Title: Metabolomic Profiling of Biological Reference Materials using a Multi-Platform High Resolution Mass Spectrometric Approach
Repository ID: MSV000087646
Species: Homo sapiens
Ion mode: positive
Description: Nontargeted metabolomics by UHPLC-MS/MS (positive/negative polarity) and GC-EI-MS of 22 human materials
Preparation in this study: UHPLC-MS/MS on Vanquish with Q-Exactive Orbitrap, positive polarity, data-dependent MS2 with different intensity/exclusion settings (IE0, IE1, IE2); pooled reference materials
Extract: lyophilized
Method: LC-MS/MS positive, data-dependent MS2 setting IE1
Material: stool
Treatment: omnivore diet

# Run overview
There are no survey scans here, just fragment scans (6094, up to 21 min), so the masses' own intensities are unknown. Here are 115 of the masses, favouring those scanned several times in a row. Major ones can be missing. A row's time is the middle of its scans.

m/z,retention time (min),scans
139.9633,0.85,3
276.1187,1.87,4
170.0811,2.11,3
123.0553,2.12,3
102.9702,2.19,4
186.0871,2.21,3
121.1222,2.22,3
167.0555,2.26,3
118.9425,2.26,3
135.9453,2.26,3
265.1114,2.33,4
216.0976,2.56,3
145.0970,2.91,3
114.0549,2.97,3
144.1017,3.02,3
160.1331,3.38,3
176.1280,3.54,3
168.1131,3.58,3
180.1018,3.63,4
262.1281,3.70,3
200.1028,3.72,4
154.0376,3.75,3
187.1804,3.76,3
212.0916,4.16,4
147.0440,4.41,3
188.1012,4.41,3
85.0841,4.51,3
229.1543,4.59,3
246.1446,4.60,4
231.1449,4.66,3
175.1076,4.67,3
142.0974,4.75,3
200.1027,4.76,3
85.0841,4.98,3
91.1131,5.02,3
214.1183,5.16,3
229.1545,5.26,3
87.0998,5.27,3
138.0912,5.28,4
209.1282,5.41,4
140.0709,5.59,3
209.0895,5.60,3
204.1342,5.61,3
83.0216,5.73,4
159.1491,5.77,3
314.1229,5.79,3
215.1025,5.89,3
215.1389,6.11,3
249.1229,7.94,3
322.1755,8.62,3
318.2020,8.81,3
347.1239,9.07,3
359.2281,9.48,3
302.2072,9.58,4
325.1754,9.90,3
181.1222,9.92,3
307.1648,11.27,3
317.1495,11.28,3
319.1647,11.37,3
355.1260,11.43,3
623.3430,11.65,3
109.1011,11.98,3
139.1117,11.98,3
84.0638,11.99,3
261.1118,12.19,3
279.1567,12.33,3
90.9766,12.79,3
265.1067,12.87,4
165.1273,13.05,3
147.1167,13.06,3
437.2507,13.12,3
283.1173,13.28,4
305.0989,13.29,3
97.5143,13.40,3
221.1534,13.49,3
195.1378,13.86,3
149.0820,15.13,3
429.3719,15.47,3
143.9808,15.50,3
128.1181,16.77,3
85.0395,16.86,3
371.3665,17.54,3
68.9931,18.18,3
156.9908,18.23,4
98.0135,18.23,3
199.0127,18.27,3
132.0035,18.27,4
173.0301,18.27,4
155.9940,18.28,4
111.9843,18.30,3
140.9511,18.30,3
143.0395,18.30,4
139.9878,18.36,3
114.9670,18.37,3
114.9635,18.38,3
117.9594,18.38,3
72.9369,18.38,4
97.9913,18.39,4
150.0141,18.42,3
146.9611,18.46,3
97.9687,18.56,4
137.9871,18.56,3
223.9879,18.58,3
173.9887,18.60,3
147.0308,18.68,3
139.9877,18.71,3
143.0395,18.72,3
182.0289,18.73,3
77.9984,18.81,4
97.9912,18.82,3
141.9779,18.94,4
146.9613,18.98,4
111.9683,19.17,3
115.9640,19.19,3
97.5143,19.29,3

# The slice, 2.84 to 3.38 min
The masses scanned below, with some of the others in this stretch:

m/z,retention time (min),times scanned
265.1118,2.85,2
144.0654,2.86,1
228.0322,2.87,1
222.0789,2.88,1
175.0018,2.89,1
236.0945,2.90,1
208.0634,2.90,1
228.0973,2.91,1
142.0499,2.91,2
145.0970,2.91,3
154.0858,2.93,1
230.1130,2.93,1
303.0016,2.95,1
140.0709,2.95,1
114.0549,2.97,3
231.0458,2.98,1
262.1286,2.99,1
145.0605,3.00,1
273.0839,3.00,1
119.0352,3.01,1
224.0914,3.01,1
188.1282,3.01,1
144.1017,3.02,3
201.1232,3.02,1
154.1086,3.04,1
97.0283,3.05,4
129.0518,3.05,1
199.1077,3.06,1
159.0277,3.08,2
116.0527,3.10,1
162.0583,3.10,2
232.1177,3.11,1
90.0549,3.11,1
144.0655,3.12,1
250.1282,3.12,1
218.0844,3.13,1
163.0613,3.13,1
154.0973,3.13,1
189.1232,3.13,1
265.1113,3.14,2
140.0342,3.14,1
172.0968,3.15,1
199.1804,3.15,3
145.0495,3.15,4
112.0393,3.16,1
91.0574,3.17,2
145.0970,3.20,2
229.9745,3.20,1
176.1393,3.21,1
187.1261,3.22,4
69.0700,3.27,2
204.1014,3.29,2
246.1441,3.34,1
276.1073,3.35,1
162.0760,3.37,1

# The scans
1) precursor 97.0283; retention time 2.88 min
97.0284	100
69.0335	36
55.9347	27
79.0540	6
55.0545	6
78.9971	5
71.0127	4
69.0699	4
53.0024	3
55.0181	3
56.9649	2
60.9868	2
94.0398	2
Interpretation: Tentative composition C5H5O2+. May be an in-source fragment.

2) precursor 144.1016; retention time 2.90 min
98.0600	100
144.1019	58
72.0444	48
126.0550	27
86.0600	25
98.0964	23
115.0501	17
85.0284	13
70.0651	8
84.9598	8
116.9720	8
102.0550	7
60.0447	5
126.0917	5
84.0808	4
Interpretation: Ion formula C7H14NO2+; adduct and structure open.
Fragment ions: 60.0447 C2H6NO+; 70.0651 C4H8N+; 72.0444 C3H6NO+; 84.0808 C5H10N+; 85.0284 C4H5O2+; 86.0600 C4H8NO+; 98.0600 C5H8NO+; 98.0964 C6H12N+; 102.0550 C4H8NO2+; 126.0917 C7H12NO+; 144.1019 C7H14NO2+ (precursor)

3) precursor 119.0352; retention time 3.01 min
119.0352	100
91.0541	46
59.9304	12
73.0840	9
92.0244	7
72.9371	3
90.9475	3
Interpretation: Ion formula C5H3N4+; adduct and structure open. Another ion of the same compound would help confirm this.

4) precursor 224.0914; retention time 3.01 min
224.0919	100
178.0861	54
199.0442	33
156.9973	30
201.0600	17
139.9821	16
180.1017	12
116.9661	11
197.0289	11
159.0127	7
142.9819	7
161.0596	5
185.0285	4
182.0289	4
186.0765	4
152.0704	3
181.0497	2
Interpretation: Ion C11H14NO4+, likely [M+H]+ of C11H13NO4; structure open.

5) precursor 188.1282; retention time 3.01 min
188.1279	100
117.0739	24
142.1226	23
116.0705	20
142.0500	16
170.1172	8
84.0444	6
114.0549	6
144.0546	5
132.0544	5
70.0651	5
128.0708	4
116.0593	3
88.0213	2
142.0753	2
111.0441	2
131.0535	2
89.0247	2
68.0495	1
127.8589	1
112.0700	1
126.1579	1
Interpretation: Ion C9H18NO3+, likely [M+H]+ of C9H17NO3; structure open. Likely class: Carboxylic acids and derivatives.
Fragment ions: 68.0495 C4H6N+; 70.0651 C4H8N+; 84.0444 C4H6NO+; 111.0441 C6H7O2+; 114.0549 C5H8NO2+; 116.0705 C5H10NO2+; 128.0708 C6H10NO2+; 142.1226 C8H16NO+; 170.1172 C9H16NO2+; 188.1279 C9H18NO3+ (precursor)
Chance of each structure for C9H17NO3 [M+H]+: 1-(2-hydroxybutyl)pyrrolidine-2-carboxylic acid, CCC(O)CN1CCCC1C(=O)O: 32%; 1-(3-hydroxybutan-2-yl)pyrrolidine-2-carboxylic acid, CC(O)C(C)N1CCCC1C(=O)O: 23%; 1-(3-hydroxybutyl)pyrrolidine-2-carboxylic acid, CC(O)CCN1CCCC1C(=O)O: 5%; 1-(3-hydroxy-2-methylpropyl)pyrrolidine-2-carboxylic acid, CC(CO)CN1CCCC1C(=O)O: 4%; none of these: 36%

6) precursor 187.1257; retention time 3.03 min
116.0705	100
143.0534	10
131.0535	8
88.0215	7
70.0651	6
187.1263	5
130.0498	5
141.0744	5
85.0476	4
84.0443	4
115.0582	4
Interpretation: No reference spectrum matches. Formula: undetermined. Low-mass fragments fit 70.0651 C4H8N+.

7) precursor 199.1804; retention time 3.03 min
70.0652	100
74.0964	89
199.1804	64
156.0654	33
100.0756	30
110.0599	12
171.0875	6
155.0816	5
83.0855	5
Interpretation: Ion C11H23N2O+, likely [M+H]+ of C11H22N2O; structure open.
Fragment ions: 70.0652 C4H8N+; 74.0964 C4H12N+; 83.0855 C6H11+; 100.0756 C5H10NO+; 199.1804 C11H23N2O+ (precursor)
Chance of each structure for C11H22N2O [M+H]+: 3-cyclohexyl-1,1-diethylurea, CCN(CC)C(=O)NC1CCCCC1: 16%; 3-amino-N,N-diethyl-2,4-dimethylpent-2-enamide, CCN(CC)C(=O)C(C)=C(N)C(C)C: 8%; none of these: 76%

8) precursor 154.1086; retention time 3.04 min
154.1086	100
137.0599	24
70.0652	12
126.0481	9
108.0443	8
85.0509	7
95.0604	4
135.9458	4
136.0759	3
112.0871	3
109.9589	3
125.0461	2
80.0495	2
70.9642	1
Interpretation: Ion C6H12N5+, likely [M+H]+ of C6H11N5; structure open.

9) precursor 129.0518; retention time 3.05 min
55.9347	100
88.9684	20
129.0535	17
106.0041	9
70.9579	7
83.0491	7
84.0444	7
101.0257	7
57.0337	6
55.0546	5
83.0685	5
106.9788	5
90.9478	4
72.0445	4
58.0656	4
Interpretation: Tentative composition C4H10NaO3+. Another ion of the same compound would help confirm this.

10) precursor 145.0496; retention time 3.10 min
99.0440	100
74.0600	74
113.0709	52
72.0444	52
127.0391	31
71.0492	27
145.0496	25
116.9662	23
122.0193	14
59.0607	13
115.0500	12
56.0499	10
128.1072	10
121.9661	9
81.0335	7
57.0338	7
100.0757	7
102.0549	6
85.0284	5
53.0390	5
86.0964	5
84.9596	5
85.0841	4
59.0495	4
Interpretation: Ion formula C6H9O4+; adduct and structure open. Much of the strong signal is not assigned to this ion.

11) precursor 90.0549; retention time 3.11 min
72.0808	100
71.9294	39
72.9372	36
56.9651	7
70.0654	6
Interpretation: Tentative composition C3H8NO2+. Much of the strong signal is not assigned to this ion.

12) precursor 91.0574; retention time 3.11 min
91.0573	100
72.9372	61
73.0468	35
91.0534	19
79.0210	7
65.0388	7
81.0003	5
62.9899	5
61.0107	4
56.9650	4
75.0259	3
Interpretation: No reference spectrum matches. Formula: undetermined. Precursor loses H2O to 73.0468.

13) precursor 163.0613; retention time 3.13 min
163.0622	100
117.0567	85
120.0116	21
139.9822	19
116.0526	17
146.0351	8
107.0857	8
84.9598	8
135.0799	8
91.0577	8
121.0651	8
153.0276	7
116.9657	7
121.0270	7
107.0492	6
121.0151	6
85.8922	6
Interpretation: Tentative composition C6H12NO2S+. The selected precursor is its M+1 isotope peak.

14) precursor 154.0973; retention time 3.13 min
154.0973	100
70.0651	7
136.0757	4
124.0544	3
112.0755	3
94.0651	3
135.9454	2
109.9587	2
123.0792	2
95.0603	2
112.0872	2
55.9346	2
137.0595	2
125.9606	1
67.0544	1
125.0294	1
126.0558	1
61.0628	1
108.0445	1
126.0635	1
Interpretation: Ion C7H12N3O+, likely [M+H]+ of C7H11N3O; structure open.
Fragment ions: 67.0544 C5H7+; 70.0651 C4H8N+; 94.0651 C6H8N+; 95.0603 C5H7N2+; 108.0445 C6H6NO+; 112.0755 C6H10NO+; 112.0872 C5H10N3+; 123.0792 C6H9N3+•; 154.0973 C7H12N3O+ (precursor)
Chance of each structure for C7H11N3O [M+H]+: N=C1NC(=O)CC2CCCN12: 21%; N-Acetylhistamine, CC(=O)NCCc1c[nH]cn1: 5%; none of these: 74%

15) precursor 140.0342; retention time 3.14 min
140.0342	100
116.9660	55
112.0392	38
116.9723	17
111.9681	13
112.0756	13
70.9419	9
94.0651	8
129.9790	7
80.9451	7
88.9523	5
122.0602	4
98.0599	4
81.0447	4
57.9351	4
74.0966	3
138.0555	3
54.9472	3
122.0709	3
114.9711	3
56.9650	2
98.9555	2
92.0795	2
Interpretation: Tentative composition C6H6NO3+.

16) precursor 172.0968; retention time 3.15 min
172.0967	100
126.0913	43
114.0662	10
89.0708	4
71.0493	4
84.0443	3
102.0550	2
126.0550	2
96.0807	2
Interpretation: Ion C8H14NO3+, likely [M+H]+ of C8H13NO3; structure open.
Fragment ions: 71.0493 C4H7O+; 84.0443 C4H6NO+; 96.0807 C6H10N+; 102.0550 C4H8NO2+; 126.0550 C6H8NO2+; 126.0913 C7H12NO+; 172.0967 C8H14NO3+ (precursor)

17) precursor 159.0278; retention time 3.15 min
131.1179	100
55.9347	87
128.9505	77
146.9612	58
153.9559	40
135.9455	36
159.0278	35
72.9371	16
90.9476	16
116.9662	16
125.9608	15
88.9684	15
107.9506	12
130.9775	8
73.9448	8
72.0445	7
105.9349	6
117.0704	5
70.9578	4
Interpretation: Reads as inorganic or metal-containing ion.

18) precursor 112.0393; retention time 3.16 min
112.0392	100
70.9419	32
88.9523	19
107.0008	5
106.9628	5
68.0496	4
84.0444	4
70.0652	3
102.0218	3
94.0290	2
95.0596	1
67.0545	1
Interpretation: Ion C5H6NO2+, likely [M+H]+ of C5H5NO2; structure open.

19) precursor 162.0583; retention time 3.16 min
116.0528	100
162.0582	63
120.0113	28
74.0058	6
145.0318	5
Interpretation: [M+H]+ of C6H11NO2S; best candidate, uncertain: S-allyl-L-cysteine, C=CCSCC(N)C(=O)O. Likely class: Carboxylic acids and derivatives.
Fragment ions: 74.0058 C2H4NS+; 116.0528 C5H10NS+; 120.0113 C3H6NO2S+; 145.0318 C6H9O2S+; 162.0582 C6H12NO2S+ (precursor)
Chance of each structure for C6H11NO2S [M+H]+: S-allyl-L-cysteine, C=CCSCC(N)C(=O)O: 58%; 6-methylthiomorpholine-3-carboxylic acid, CC1CNC(C(=O)O)CS1: 5%; 5-methylthiomorpholine-3-carboxylic acid, CC1CSCC(C(=O)O)N1: 3%; none of these: 34%

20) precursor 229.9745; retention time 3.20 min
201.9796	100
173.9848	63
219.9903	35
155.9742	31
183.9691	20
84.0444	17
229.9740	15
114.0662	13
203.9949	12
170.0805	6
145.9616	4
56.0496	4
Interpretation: Reads as inorganic or metal-containing ion.

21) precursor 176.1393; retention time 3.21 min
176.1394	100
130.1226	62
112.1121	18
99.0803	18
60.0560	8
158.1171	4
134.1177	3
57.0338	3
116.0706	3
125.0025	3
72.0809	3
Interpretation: Ion C7H18N3O2+, likely [M+H]+ of C7H17N3O2; structure open.

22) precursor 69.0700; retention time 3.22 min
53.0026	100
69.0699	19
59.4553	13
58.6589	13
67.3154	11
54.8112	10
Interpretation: Tentative composition C5H9+. This scan alone may not settle the call.

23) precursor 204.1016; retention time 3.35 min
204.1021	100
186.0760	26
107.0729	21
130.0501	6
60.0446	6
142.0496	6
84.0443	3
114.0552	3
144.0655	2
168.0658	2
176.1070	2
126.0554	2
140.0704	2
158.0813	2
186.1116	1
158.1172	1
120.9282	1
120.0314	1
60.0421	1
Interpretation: Tentative composition C12H14NO2+. The call may need more than this one scan.

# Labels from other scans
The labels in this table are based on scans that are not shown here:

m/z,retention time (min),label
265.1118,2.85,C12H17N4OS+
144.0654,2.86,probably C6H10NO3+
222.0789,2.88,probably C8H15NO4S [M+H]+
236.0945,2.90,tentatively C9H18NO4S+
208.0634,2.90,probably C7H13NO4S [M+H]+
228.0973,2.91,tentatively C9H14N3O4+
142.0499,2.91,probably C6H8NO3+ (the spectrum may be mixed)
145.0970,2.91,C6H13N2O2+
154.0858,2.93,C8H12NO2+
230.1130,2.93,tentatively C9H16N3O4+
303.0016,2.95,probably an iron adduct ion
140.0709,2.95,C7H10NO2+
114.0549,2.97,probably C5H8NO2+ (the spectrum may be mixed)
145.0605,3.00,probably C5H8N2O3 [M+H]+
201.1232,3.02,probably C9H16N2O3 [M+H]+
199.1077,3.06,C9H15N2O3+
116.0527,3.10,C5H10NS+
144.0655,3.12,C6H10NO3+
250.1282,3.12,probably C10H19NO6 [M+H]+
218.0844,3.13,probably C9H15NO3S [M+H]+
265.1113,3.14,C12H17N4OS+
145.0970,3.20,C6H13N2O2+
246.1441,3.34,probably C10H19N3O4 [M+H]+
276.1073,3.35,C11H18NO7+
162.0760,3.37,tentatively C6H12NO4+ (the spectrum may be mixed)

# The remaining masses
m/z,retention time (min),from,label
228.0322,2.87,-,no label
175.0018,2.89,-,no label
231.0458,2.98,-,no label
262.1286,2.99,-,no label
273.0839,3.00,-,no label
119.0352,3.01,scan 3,probably C5H3N4+
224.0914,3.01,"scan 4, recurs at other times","probably C11H13NO4 [M+H]+ (perhaps background, or a peak's tail)"
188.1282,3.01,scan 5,probably C9H17NO3 [M+H]+
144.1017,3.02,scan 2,C7H14NO2+
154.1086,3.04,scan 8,probably C6H11N5 [M+H]+
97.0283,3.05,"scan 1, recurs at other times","tentatively C5H5O2+ (perhaps background, or a peak's tail)"
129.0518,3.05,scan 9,tentatively C4H10NaO3+
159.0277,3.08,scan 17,probably an inorganic or metal-containing ion
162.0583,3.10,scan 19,"tentatively S-allyl-L-cysteine, C6H11NO2S [M+H]+"
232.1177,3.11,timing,probably [M+H-H2O]+ of the molecule that gives 250.1282 (C10H19NO6)
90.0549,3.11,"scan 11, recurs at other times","tentatively C3H8NO2+ (the spectrum may be mixed) (perhaps background, or a peak's tail)"
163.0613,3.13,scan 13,perhaps an isotope peak of C6H12NO2S+
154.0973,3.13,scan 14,probably C7H11N3O [M+H]+
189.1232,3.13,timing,probably [M+NH4]+ of the molecule that gives 172.0968 (C8H13NO3)
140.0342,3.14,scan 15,tentatively C6H6NO3+
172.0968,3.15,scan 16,probably C8H13NO3 [M+H]+
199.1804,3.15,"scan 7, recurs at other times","probably C11H22N2O [M+H]+ (perhaps background, or a peak's tail)"
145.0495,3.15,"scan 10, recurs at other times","probably C6H9O4+ (the spectrum may be mixed) (perhaps background, or a peak's tail)"
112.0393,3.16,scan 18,probably C5H5NO2 [M+H]+
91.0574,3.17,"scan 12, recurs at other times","no label (perhaps background, or a peak's tail)"
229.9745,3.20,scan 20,probably an inorganic or metal-containing ion
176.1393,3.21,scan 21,probably C7H17N3O2 [M+H]+
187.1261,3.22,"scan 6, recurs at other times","no label (perhaps background, or a peak's tail)"
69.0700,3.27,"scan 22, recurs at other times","tentatively C5H9+ (perhaps background, or a peak's tail)"
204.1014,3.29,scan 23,tentatively C12H14NO2+

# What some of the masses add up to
- At 3.12 min, 2 masses probably come from one molecule, C10H19NO6: 250.1282 [M+H]+ and 232.1177 [M+H-H2O]+.
- At 3.15 min, 2 masses probably come from one molecule, C8H13NO3: 172.0968 [M+H]+ and 189.1232 [M+NH4]+.